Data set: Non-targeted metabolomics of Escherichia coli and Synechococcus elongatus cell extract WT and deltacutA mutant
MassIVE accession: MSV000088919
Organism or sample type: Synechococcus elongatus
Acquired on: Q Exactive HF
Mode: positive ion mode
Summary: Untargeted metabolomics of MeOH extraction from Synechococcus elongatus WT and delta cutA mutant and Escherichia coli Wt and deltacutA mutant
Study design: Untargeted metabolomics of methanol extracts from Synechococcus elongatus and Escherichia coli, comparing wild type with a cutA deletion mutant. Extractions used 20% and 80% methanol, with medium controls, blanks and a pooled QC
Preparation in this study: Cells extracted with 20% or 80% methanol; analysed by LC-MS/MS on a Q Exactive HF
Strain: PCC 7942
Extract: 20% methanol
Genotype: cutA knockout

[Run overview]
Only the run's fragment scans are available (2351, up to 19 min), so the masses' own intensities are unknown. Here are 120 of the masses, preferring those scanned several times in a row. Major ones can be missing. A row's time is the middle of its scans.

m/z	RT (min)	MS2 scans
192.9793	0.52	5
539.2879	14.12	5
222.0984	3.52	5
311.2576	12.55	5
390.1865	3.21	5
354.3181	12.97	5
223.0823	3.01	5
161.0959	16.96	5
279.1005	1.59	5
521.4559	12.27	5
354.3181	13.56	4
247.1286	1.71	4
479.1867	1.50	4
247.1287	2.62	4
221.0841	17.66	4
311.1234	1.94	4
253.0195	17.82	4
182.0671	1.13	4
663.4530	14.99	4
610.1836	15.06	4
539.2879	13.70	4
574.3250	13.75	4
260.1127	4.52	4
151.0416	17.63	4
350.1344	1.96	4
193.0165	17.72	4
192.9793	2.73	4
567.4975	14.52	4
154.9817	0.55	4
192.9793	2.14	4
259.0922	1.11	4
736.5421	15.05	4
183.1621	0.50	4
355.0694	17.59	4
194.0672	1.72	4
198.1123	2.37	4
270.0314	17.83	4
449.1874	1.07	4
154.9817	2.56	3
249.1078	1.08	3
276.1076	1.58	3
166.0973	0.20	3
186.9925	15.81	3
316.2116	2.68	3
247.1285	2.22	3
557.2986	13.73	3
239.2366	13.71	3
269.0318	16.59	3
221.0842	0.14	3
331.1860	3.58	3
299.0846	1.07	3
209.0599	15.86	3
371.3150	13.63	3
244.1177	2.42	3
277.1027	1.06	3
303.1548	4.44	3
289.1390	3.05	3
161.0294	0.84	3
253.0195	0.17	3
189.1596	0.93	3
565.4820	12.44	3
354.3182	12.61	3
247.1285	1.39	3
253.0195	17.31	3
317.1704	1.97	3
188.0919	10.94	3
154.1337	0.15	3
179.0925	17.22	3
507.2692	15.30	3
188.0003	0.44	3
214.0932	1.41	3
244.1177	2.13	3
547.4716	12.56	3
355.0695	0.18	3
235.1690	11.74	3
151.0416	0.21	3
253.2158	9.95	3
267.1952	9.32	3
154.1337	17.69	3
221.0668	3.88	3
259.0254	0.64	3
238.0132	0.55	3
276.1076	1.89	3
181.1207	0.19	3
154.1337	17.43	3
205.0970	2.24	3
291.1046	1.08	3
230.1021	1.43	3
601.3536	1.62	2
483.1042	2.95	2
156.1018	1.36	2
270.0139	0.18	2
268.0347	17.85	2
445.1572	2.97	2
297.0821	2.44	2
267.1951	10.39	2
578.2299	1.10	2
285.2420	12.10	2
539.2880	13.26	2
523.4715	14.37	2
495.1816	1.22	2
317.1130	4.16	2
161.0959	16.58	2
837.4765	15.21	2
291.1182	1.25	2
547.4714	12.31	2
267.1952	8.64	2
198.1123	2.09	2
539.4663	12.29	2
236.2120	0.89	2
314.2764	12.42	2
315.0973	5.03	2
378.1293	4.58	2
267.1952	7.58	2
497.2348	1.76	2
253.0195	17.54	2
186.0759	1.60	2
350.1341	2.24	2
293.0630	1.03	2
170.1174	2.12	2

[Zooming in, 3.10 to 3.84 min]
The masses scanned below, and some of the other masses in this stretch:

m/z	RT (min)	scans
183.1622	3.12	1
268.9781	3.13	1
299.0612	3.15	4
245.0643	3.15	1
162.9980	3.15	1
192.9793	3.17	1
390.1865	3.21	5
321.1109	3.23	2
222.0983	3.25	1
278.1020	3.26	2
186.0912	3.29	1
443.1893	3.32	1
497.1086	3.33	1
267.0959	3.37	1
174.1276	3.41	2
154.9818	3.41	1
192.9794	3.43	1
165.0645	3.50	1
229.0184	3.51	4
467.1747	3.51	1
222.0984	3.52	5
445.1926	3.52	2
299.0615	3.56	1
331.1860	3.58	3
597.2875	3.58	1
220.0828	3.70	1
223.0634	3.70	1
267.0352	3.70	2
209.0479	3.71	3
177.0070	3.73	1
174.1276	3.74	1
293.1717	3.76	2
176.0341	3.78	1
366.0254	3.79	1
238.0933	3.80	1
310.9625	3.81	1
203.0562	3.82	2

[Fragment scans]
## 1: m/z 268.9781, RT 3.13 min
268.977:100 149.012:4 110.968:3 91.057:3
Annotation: Likely inorganic or metal-containing ion. A better scan would help confirm this.

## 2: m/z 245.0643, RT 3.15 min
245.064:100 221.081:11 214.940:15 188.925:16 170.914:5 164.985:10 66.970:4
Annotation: The ion is C9H10N4NaO3+. Another ion of the same compound would help confirm this.

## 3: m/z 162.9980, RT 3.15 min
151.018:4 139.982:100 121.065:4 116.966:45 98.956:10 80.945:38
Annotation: Likely inorganic or metal-containing ion.

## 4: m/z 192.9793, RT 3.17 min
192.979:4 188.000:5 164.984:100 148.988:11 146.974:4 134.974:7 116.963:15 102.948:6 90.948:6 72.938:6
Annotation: Likely inorganic or metal-containing ion.

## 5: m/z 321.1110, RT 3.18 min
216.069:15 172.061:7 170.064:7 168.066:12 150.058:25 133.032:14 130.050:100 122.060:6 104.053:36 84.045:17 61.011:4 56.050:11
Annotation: Peaks explained: 130.050 C5H8NO3+, 104.053 C4H10NS+. Likely formula C12H20N2O6S ([M+H]+, ion C12H21N2O6S+). Class: Carboxylic acids and derivatives.
Ranked candidates for C12H20N2O6S [M+H]+:
CSCCC(NC(=O)CCC(NC(C)=O)C(=O)O)C(=O)O (in silico) (0.22)
not listed (0.78)

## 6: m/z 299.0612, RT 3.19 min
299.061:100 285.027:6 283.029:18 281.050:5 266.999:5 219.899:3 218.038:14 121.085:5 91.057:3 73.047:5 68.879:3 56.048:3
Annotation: Likely metal adduct ion. A better scan would help confirm this.

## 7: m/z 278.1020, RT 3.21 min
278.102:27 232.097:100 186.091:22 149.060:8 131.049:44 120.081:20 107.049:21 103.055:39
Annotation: Peaks explained: 232.097 C13H14NO3+, 131.049 C9H7O+. Likely formula C14H15NO5 ([M+H]+, ion C14H16NO5+).
Ranked candidates:
O=C(O)C1CCC(=O)N1C(Cc1ccccc1)C(=O)O as [M+H]+ (in silico) (0.17)
2-[[(1R)-1-carboxy-2-phenylethyl]amino]pentanedioic acid, O=C(O)CCC(NC(Cc1ccccc1)C(=O)O)C(=O)O as [M+H-H2O]+ (0.07)
O=C(O)C1CC(=O)N(C(Cc2ccccc2)C(=O)O)C1 as [M+H]+ (0.05)
CC(=CC(=O)O)C(=O)NC(Cc1ccccc1)C(=O)O as [M+H]+ (0.04)
not listed (0.67)

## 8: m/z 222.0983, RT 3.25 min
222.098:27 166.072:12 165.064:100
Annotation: Likely formula C9H11N5O2 ([M+H]+, ion C9H12N5O2+).

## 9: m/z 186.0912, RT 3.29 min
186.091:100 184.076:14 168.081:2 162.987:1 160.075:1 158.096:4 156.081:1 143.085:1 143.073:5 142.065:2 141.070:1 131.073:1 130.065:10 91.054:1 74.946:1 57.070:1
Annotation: Assigned product ions: 158.096 C11H12N+, 130.065 C9H8N+. Level 4: C12H12NO+.

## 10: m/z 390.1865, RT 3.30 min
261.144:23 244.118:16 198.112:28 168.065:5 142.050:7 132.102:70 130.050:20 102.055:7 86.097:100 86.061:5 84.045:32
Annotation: Peaks explained: 198.112 C10H16NO3+, 132.102 C6H14NO2+, 86.097 C5H12N+, 84.045 C4H6NO+. Likely formula C16H27N3O8 ([M+H]+, ion C16H28N3O8+).
Ranked candidates for C16H27N3O8 [M+H]+:
CC(C)CC(NC(=O)CCC(NC(=O)CCC(N)C(=O)O)C(=O)O)C(=O)O (in silico) (0.19)
not listed (0.81)

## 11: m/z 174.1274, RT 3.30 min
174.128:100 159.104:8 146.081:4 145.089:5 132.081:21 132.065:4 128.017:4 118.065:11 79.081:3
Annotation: Peaks explained: 132.081 C9H10N+, 118.065 C8H8N+. Likely 2,2,4-Trimethyl-1,2-dihydroquinoline, CC1=CC(C)(C)Nc2ccccc21 (C12H15N, [M+H]+).
Ranked candidates for C12H15N [M+H]+:
2,2,4-Trimethyl-1,2-dihydroquinoline, CC1=CC(C)(C)Nc2ccccc21 (0.80)
not listed (0.20)

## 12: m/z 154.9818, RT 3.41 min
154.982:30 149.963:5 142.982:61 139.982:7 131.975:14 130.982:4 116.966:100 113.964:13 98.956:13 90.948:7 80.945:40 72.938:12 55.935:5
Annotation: Likely inorganic or metal-containing ion.

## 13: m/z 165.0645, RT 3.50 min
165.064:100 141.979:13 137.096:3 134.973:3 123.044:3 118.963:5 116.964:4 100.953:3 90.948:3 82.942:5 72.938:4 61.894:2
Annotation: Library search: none. No formula scored well. Fragments with one fitting formula: 123.044 C7H7O2+.

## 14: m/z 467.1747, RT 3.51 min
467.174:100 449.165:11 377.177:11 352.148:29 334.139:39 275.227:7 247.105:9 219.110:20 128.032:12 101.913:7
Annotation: Likely formula C18H28N4O9 ([M+Na]+, ion C18H28N4NaO9+). Another ion of the same compound would help confirm this.

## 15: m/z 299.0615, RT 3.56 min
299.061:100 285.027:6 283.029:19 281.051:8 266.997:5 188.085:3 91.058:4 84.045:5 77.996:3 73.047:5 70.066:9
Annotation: Likely metal adduct ion.

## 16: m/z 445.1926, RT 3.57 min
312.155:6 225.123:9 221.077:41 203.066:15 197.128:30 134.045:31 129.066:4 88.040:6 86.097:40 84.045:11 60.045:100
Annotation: Appears at about the same time as scan 14, and the two masses fit one molecule, C18H28N4O9, as [M+Na]+ there and [M+H]+ here. The ion is then C18H29N4O9+.
Ranked candidates for C18H28N4O9 [M+H]+:
CC(C)CC(NC(=O)C1CCC(=O)N1)C(=O)NC(CO)C(=O)NC(CC(=O)O)C(=O)O (in silico) (0.17)
CCC(C)C(NC(=O)C1CCC(=O)N1)C(=O)NC(CO)C(=O)NC(CC(=O)O)C(=O)O (in silico) (0.03)
not listed (0.80)

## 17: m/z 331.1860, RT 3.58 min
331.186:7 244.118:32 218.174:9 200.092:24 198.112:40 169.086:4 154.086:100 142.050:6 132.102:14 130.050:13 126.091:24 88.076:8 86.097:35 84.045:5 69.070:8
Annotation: Assigned ions: 244.118 C11H18NO5+, 198.112 C10H16NO3+, 154.086 C8H12NO2+, 86.097 C5H12N+. Likely formula C15H26N2O6 ([M+H]+, ion C15H27N2O6+). Class: Carboxylic acids and derivatives.

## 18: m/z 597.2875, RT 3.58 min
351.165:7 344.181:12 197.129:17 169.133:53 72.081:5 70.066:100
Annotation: Likely formula C26H40N6O10 ([M+H]+, ion C26H41N6O10+).

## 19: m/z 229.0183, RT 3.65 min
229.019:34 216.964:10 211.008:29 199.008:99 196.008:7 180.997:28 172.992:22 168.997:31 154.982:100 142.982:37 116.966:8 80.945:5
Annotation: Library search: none. No formula scored well. Mass differences fit H2O to 211.008, CH2O to 199.008, C2H4O2 to 168.997.

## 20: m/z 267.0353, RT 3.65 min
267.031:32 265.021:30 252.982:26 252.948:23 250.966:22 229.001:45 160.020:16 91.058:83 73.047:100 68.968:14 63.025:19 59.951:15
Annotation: Likely siloxane background ion. A better scan would help confirm this.

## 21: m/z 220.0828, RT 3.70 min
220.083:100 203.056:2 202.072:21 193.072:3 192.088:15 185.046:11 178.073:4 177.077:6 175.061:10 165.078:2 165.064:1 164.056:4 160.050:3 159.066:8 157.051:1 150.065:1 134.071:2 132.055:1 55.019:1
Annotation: [M+H]+ of C9H9N5O2; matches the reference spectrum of n1c(C(=O)CC)cnc2[nH]c(N)nc(=O)c12.

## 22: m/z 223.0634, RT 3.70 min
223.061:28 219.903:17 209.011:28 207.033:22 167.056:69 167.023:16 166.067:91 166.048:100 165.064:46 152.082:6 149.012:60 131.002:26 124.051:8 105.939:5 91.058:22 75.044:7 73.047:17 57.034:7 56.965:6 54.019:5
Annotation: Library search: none. No formula scored well. Fragments with one fitting formula: 124.051 C5H6N3O+, 75.044 C3H7O2+, 57.034 C3H5O+.

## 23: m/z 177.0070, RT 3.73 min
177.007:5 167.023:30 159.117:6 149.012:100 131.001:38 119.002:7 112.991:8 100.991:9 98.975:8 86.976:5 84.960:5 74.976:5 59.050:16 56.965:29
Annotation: Likely calcium adduct ion: CaC4H9O5+.

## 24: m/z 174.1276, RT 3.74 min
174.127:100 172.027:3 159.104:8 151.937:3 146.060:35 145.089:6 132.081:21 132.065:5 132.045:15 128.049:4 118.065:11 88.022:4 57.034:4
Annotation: Fragment formulas: 132.081 C9H10N+, 118.065 C8H8N+. Likely formula C12H15N ([M+H]+, ion C12H16N+).

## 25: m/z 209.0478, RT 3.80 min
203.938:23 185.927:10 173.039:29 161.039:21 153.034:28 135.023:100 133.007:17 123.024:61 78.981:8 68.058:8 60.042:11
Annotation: Likely calcium adduct ion: CaC9H13O3+.

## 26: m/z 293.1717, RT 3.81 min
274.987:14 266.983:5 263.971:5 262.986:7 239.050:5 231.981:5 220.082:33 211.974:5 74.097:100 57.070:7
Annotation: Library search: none. No formula scored well. Fragments with one fitting formula: 74.097 C4H12N+.

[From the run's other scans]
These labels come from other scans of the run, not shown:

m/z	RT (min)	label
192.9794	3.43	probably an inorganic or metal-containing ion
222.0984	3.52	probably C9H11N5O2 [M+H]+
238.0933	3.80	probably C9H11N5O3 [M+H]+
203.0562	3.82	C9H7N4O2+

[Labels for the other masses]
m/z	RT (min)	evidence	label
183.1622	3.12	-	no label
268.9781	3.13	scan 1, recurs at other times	probably an inorganic or metal-containing ion (perhaps background, or a peak's tail)
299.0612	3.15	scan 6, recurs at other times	probably a metal adduct ion (perhaps background, or a peak's tail)
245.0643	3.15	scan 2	probably C9H10N4NaO3+
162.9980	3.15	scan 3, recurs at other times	probably an inorganic or metal-containing ion (perhaps background, or a peak's tail)
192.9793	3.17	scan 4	probably an inorganic or metal-containing ion
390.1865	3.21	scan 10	probably C16H27N3O8 [M+H]+
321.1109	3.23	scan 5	probably C12H20N2O6S [M+H]+
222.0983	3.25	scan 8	probably C9H11N5O2 [M+H]+
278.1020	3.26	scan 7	probably C14H15NO5 [M+H]+
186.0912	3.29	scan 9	C12H12NO+
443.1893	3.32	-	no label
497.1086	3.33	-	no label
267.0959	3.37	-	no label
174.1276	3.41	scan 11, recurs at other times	likely 2,2,4-Trimethyl-1,2-dihydroquinoline, C12H15N [M+H]+, usually a lab contaminant (perhaps background, or a peak's tail)
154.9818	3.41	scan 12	probably an inorganic or metal-containing ion
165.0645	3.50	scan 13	no label
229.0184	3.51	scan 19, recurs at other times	no label (perhaps background, or a peak's tail)
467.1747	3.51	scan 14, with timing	probably [M+Na]+ of the molecule that gives 445.1926 (C18H28N4O9)
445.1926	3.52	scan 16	probably C18H28N4O9 [M+H]+
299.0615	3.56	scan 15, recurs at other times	probably a metal adduct ion (perhaps background, or a peak's tail)
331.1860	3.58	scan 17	probably C15H26N2O6 [M+H]+
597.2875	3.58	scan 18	probably C26H40N6O10 [M+H]+
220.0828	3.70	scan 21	putatively CCC(=O)c1cnc2[nH]c(N)nc(=O)c2n1, C9H9N5O2 [M+H]+
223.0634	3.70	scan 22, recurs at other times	no label (perhaps background, or a peak's tail)
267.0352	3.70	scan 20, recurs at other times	probably a siloxane background ion (perhaps background, or a peak's tail)
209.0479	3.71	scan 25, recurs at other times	probably a calcium adduct ion (perhaps background, or a peak's tail)
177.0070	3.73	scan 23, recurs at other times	probably a calcium adduct ion (perhaps background, or a peak's tail)
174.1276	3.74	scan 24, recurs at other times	probably C12H15N [M+H]+ (perhaps background, or a peak's tail)
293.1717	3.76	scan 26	no label
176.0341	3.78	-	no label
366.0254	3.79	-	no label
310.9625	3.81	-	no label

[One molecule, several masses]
- At 3.52 min, 2 masses probably come from one molecule, C18H28N4O9: 445.1926 [M+H]+ and 467.1747 [M+Na]+.